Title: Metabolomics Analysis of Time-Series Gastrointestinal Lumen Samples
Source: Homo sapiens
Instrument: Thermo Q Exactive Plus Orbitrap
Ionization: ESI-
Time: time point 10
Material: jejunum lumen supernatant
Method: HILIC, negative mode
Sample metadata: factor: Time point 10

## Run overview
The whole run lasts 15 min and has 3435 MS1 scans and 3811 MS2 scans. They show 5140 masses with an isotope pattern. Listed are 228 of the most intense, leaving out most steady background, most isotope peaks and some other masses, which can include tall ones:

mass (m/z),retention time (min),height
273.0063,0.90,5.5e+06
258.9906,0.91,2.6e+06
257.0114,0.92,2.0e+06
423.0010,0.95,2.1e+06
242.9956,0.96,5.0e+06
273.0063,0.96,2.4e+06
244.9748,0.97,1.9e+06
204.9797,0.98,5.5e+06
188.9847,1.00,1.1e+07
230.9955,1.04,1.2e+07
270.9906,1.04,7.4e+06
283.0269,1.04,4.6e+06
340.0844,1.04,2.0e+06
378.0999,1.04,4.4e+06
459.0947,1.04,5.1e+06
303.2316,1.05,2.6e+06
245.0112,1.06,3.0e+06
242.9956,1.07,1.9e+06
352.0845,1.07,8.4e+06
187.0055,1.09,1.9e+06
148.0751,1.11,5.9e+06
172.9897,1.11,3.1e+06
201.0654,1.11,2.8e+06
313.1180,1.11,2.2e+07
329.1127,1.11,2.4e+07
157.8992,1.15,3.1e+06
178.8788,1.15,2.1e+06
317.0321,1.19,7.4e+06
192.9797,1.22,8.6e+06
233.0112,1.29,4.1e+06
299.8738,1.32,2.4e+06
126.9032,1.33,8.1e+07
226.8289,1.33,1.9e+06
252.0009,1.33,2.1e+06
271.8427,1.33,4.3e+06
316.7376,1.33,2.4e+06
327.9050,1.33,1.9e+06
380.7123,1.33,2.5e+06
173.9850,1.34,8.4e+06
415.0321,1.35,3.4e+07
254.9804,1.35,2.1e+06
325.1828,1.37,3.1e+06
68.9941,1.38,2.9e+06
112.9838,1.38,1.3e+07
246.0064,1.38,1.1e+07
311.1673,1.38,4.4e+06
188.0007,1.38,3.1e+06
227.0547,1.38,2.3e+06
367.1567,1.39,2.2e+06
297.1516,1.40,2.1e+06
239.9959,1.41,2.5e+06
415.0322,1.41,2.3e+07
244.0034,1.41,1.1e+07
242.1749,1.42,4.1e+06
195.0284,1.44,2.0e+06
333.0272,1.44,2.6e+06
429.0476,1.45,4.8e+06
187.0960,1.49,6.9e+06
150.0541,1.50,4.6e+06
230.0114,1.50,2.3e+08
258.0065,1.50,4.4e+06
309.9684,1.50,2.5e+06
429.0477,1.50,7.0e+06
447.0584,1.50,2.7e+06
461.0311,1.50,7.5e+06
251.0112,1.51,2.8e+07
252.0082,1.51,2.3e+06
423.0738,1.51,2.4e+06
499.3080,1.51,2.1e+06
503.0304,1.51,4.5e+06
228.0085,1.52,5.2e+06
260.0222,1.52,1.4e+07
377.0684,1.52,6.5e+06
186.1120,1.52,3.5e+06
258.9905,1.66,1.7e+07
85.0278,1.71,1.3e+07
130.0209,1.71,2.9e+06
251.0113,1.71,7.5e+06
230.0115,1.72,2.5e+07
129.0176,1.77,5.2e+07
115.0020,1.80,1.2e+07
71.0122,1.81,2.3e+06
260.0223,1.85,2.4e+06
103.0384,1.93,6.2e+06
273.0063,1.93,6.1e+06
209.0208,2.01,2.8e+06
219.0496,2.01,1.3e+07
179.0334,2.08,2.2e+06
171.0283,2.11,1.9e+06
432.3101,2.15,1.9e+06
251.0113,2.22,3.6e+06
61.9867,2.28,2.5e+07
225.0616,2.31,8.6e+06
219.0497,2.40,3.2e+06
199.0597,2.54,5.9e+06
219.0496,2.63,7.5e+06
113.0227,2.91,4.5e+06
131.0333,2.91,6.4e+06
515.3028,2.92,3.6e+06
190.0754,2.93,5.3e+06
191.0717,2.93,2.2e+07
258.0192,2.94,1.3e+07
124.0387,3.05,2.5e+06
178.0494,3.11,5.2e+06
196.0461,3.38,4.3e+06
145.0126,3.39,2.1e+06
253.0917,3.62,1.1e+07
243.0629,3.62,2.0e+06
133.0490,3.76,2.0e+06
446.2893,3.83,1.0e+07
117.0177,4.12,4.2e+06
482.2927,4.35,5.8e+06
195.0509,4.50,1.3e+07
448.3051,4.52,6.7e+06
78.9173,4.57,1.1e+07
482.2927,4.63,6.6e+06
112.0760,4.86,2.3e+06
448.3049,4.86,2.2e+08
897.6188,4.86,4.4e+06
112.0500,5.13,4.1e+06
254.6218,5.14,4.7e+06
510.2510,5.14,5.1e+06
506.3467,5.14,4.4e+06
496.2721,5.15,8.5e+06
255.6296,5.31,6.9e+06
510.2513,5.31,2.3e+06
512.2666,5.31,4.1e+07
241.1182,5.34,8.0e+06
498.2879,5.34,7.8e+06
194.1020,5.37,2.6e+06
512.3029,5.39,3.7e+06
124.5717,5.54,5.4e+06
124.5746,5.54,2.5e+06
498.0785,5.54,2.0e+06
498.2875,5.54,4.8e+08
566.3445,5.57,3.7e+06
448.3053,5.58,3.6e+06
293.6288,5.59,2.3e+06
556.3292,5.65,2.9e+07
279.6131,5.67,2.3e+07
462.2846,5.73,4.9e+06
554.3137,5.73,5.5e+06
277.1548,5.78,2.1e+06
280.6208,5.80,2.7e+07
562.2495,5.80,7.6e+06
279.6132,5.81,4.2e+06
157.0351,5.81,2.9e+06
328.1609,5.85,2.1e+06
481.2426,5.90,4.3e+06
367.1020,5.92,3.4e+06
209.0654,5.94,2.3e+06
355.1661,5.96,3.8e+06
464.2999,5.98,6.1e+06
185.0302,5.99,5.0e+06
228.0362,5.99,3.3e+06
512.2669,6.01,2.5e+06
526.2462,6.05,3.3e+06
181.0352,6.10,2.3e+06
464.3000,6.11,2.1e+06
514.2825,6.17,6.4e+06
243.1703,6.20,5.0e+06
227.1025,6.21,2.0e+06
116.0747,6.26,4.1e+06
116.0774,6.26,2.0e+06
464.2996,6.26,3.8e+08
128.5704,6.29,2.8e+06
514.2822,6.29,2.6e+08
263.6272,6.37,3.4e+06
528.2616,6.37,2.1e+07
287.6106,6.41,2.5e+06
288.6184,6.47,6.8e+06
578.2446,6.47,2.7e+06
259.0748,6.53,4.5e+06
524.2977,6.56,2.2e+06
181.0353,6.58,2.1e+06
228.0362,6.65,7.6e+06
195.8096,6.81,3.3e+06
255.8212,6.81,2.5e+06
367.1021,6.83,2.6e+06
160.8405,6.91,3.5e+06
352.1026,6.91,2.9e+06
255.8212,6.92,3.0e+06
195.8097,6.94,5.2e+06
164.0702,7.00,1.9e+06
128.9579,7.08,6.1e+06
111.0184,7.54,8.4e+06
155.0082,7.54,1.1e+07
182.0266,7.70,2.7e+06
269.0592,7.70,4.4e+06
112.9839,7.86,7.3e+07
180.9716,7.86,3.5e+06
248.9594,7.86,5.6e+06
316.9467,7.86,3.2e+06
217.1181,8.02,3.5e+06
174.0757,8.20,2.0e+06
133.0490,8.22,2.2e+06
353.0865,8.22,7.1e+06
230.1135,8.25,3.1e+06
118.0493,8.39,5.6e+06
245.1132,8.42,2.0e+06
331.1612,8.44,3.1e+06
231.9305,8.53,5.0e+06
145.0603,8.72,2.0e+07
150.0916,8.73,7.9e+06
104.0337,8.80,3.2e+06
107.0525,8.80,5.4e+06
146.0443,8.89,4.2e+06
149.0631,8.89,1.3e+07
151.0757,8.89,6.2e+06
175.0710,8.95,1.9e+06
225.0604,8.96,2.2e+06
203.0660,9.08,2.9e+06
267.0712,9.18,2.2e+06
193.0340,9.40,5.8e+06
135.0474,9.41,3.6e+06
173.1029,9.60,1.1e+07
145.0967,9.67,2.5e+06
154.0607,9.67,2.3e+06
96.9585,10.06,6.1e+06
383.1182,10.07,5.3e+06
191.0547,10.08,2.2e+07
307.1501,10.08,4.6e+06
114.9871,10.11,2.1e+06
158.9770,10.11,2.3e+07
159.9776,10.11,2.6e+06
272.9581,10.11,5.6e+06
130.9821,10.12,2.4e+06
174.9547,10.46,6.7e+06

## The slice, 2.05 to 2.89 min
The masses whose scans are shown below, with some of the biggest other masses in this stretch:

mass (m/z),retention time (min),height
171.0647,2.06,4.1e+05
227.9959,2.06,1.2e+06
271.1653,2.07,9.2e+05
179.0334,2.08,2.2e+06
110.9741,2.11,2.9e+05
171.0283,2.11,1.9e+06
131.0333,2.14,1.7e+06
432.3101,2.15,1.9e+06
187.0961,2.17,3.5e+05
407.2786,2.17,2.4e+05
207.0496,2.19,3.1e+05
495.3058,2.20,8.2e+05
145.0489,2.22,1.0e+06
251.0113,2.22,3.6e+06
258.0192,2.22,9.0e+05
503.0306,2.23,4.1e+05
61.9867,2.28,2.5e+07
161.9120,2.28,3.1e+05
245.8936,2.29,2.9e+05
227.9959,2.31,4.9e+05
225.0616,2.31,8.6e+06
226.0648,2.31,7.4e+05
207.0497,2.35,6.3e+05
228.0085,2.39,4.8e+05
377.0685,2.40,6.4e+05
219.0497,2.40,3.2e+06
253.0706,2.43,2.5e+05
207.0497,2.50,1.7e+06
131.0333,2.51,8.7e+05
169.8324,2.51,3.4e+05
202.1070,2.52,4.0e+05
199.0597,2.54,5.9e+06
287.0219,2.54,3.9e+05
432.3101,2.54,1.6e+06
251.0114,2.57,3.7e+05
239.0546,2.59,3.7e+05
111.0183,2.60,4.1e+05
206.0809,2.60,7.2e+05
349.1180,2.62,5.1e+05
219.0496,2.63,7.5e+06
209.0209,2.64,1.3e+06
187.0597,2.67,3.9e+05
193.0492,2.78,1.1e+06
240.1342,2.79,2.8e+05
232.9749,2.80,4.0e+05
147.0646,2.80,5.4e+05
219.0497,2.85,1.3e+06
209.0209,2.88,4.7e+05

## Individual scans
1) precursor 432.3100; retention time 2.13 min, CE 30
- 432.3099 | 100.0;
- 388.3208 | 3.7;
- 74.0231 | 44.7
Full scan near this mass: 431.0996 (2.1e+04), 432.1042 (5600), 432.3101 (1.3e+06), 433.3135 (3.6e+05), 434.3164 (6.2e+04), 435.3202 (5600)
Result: Likely Glycolithocholic acid, CC(CCC(=O)NCC(=O)O)C1CCC2C3CCC4CC(O)CCC4(C)C3CCC12C (C26H43NO4, [M-H]-). Likely class: Steroids and steroid derivatives.
Chance of each structure for C26H43NO4 [M-H]-: Glycolithocholic acid, CC(CCC(=O)NCC(=O)O)C1CCC2C3CCC4CC(O)CCC4(C)C3CCC12C, p=0.74; none of these, p=0.26

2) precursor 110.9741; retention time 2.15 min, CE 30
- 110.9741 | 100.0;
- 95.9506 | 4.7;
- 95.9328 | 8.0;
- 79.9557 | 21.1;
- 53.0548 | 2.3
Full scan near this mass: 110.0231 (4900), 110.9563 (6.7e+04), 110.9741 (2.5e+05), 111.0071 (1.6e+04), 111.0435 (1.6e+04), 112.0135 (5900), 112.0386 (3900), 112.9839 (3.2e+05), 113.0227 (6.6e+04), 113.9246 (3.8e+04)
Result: Reads as inorganic or metal-containing ion.

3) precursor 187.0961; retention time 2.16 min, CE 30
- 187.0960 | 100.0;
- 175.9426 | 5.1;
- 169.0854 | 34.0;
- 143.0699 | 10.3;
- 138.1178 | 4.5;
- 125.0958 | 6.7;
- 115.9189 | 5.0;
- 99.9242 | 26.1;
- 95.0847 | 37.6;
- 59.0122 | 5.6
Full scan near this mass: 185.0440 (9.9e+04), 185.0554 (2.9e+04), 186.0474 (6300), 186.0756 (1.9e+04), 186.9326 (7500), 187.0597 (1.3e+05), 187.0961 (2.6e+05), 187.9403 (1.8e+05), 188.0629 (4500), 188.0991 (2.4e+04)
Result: Mass differences fit H2O to 169.0854. Ion formula probably C9H15O4-. This spectrum alone may not be enough to confirm it.
Chance of each structure for C9H16O4 [M-H]-: Azelaic acid, O=C(O)CCCCCCCC(=O)O, p=0.34; 3-ethylheptanedioic acid, CCC(CCCC(=O)O)CC(=O)O, p=0.04; 3,4-dimethylheptanedioic acid, CC(CCC(=O)O)C(C)CC(=O)O, p=0.03; none of these, p=0.59

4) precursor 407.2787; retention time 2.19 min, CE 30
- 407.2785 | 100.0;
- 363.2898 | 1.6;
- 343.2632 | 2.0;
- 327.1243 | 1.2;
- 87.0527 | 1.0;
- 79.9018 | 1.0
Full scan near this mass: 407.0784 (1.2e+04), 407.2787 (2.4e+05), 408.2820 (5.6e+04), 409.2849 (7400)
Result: Composition C24H39O5-; not identified further.

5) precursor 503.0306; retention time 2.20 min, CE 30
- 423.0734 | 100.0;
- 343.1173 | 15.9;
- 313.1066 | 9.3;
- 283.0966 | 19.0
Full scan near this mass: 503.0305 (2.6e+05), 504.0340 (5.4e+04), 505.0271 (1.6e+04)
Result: Likely formula C19H20O12S2 ([M-H]-, ion C19H19O12S2-).
Chance of each structure for C19H20O12S2 [M-H]-: COc1cc(C2OCC3C(c4ccc(OS(=O)(=O)O)c(O)c4)OCC23)ccc1OS(=O)(=O)O (in silico), p=0.07; COc1cc(C2OCC3C(c4ccc(O)c(OS(=O)(=O)O)c4)OCC23)ccc1OS(=O)(=O)O (in silico), p=0.06; COc1cc(C2OCC3C(c4ccc(OS(=O)(=O)O)c(OS(=O)(=O)O)c4)OCC23)ccc1O (in silico), p=0.03; none of these, p=0.84

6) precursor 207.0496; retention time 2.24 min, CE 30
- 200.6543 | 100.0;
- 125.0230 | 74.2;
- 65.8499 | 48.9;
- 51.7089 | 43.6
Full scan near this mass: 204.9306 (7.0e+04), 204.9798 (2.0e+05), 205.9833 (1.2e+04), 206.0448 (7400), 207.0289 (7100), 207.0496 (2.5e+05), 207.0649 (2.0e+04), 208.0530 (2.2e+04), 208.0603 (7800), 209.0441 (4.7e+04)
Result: Composition C7H11O7-; not identified further. This scan alone may not settle the call.

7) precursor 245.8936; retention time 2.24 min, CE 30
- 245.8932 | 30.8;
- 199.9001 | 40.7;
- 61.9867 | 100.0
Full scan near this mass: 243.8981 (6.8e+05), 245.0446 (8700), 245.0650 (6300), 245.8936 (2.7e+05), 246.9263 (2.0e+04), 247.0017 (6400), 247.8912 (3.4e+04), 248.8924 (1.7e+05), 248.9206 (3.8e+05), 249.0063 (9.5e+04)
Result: Ion formula probably C7H2BrClNO2-. This scan alone may not settle the call. Some main peaks are unassigned, so the spectrum may be mixed.

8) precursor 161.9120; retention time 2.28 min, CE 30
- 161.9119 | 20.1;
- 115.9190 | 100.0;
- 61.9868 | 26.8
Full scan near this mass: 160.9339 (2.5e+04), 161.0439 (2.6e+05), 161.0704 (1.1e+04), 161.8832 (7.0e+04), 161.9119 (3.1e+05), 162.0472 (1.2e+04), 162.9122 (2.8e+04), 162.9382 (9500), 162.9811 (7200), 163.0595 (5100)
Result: Reads as inorganic or metal-containing ion.

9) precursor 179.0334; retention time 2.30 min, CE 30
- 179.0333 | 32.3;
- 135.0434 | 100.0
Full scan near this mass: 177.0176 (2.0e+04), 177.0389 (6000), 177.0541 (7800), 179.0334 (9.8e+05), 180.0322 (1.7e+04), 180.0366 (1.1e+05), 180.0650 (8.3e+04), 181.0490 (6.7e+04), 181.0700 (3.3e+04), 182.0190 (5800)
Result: Mass differences fit CO2 to 135.0434. Likely formula C9H8O4 ([M-H]-, ion C9H7O4-). This scan alone may not settle the call.
Chance of each structure for C9H8O4 [M-H]-: Caffeic acid, O=C(O)C=Cc1ccc(O)c(O)c1, p=0.28; COC(=O)c1ccc(C(=O)O)cc1, p=0.05; 2,3-Dihydroxycinnamic acid, O=C(O)C=Cc1cccc(O)c1O, p=0.05; none of these, p=0.62

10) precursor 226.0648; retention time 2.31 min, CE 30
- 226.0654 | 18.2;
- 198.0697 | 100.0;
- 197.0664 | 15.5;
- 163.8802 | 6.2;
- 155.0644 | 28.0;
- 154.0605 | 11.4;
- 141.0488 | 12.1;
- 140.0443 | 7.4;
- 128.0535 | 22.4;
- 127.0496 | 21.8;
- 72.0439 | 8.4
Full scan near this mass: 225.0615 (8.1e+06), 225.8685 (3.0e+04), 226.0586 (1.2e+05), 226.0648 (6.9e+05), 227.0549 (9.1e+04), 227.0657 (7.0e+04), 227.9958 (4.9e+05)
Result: Mass differences fit CO to 198.0697. Ion formula probably C8H9N4O4-. The selected precursor is its M+1 isotope peak.

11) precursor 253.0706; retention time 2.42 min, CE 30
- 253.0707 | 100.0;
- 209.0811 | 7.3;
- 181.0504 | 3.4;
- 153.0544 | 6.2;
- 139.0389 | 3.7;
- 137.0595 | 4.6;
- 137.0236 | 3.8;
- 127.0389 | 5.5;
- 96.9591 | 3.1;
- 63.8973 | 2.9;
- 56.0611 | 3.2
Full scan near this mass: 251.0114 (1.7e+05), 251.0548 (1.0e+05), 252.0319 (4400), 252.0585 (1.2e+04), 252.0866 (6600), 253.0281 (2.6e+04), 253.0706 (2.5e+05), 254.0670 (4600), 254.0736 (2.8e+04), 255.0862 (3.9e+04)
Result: Ion formula probably C12H13O6-.

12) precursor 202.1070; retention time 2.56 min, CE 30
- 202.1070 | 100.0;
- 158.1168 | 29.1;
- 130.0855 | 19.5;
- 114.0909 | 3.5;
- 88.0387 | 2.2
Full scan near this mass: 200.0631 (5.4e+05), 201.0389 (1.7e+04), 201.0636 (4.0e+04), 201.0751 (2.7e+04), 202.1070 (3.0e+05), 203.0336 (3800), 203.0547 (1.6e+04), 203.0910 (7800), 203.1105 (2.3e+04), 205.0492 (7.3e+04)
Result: Likely formula C9H17NO4 ([M-H]-, ion C9H16NO4-).
Chance of each structure for C9H17NO4 [M-H]-: N-Lactoyl-leucine (N-Lac-Leu), CC(C)CC(NC(=O)C(C)O)C(=O)O, p=0.24; N-Lactoyl-isoleucine (N-Lac-Ile), CCC(C)C(NC(=O)C(C)O)C(=O)O (in silico), p=0.04; none of these, p=0.72

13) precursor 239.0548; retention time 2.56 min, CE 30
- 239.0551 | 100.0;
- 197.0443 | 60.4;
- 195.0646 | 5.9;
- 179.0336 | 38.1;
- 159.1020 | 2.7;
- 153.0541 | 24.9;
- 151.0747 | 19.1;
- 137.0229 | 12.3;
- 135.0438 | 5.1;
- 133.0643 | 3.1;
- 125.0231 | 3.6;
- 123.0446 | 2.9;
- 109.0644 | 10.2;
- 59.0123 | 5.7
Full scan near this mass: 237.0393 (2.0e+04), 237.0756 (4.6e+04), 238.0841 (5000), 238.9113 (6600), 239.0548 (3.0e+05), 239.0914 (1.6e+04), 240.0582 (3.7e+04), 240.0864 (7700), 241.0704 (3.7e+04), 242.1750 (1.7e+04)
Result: Composition C11H11O6-; not identified further.

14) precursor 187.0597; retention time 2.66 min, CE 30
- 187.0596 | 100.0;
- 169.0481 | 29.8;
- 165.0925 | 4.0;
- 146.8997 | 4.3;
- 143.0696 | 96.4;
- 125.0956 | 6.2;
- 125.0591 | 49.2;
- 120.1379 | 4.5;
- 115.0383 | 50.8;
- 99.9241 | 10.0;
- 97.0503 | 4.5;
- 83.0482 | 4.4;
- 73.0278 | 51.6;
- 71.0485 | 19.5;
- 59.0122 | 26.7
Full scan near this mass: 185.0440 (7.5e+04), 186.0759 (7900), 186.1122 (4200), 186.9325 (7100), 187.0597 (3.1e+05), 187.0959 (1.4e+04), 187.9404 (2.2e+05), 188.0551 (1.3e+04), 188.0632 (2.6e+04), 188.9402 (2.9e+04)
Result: Likely formula C8H12O5 ([M-H]-, ion C8H11O5-).

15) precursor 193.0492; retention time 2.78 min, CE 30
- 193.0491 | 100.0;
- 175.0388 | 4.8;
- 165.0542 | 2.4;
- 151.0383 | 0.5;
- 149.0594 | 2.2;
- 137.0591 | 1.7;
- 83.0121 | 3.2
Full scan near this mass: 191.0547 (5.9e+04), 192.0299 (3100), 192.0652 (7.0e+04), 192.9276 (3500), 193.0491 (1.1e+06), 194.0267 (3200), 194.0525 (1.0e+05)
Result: Likely formula C10H10O4 ([M-H]-, ion C10H9O4-).

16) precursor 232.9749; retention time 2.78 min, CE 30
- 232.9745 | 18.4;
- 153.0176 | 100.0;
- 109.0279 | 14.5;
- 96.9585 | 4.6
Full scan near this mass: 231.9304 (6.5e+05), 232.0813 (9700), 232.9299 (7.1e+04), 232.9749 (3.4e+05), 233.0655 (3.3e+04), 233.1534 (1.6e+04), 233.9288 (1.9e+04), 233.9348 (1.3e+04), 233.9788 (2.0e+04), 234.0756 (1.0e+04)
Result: Likely formula C7H6O7S ([M-H]-, ion C7H5O7S-).
Chance of each structure for C7H6O7S [M-H]-: 3,5-Dihydroxybenzoic acid sulfate, O=C(O)c1cc(O)cc(OS(=O)(=O)O)c1, p=0.37; 4-Hydroxy-3-(sulfooxy)benzoic acid, O=C(O)c1ccc(O)c(OS(=O)(=O)O)c1, p=0.05; O=C(O)c1ccc(OS(=O)(=O)O)c(O)c1, p=0.04; none of these, p=0.54

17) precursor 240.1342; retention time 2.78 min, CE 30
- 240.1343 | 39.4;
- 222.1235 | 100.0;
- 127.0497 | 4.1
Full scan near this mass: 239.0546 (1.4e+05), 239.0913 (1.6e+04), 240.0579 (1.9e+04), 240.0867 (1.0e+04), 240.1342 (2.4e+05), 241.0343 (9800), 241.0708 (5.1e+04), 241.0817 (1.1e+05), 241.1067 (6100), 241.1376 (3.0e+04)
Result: Likely formula C11H19N3O3 ([M-H]-, ion C11H18N3O3-).
Chance of each structure for C11H19N3O3 [M-H]-: CC(C)CC1NC(=O)C(CCC(N)=O)NC1=O, p=0.16; 3-(5-butan-2-yl-3,6-dioxopiperazin-2-yl)propanamide, CCC(C)C1NC(=O)C(CCC(N)=O)NC1=O (in silico), p=0.03; none of these, p=0.81

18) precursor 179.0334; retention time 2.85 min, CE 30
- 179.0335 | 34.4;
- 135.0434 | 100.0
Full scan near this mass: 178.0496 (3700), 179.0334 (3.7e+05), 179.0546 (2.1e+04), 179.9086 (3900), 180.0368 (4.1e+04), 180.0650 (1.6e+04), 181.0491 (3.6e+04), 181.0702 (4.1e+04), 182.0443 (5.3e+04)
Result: Mass differences fit CO2 to 135.0434. Ion formula probably C9H7O4-.
Chance of each structure for C9H8O4 [M-H]-: Caffeic acid, O=C(O)C=Cc1ccc(O)c(O)c1, p=0.34; none of these, p=0.66

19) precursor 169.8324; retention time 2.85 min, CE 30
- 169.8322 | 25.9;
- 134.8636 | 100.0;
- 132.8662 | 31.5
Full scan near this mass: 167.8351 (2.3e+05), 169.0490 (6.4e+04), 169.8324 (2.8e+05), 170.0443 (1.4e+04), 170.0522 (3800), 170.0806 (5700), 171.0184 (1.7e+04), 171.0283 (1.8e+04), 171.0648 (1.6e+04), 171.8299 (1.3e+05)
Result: Reads as inorganic or metal-containing ion. This scan alone may not settle the call.

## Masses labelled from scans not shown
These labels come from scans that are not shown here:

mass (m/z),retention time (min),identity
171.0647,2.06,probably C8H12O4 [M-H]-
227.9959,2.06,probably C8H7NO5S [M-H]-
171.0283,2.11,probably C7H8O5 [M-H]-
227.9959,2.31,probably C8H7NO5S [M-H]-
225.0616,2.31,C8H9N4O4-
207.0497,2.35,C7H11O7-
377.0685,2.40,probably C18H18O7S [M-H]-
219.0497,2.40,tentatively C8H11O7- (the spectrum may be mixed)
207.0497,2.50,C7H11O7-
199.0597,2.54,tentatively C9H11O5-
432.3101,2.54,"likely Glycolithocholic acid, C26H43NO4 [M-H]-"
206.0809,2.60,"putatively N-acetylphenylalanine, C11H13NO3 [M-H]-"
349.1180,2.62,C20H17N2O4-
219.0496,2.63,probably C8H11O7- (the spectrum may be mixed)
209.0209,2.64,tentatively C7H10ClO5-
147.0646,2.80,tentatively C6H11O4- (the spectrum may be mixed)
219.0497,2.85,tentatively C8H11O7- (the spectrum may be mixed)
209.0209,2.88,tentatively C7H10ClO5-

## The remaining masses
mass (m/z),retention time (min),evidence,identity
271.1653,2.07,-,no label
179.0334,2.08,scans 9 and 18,probably C9H8O4 [M-H]-
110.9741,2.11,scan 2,probably an inorganic or metal-containing ion
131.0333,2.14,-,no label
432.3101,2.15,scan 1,"likely Glycolithocholic acid, C26H43NO4 [M-H]-"
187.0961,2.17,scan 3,tentatively C9H15O4-
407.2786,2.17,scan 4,probably C24H39O5-
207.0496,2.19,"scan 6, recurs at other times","probably C7H11O7- (perhaps background, or a peak's tail)"
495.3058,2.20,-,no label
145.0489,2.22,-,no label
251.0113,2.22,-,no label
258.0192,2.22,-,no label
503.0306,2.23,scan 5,probably C19H20O12S2 [M-H]-
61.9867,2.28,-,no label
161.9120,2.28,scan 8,probably an inorganic or metal-containing ion
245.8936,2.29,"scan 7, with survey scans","probably an isotope peak of 243.8981, and not the ion that its scan alone suggests"
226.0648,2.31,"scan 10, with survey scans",probably an isotope peak of 225.0616
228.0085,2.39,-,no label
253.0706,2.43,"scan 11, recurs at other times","tentatively C12H13O6- (perhaps background, or a peak's tail)"
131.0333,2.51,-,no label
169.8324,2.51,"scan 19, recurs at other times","probably an inorganic or metal-containing ion (perhaps background, or a peak's tail)"
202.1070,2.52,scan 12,probably C9H17NO4 [M-H]-
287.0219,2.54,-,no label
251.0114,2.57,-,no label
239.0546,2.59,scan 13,C11H11O6-
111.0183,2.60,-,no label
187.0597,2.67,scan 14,probably C8H12O5 [M-H]-
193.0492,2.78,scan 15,probably C10H10O4 [M-H]-
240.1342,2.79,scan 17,probably C11H19N3O3 [M-H]-
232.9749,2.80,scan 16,probably C7H6O7S [M-H]-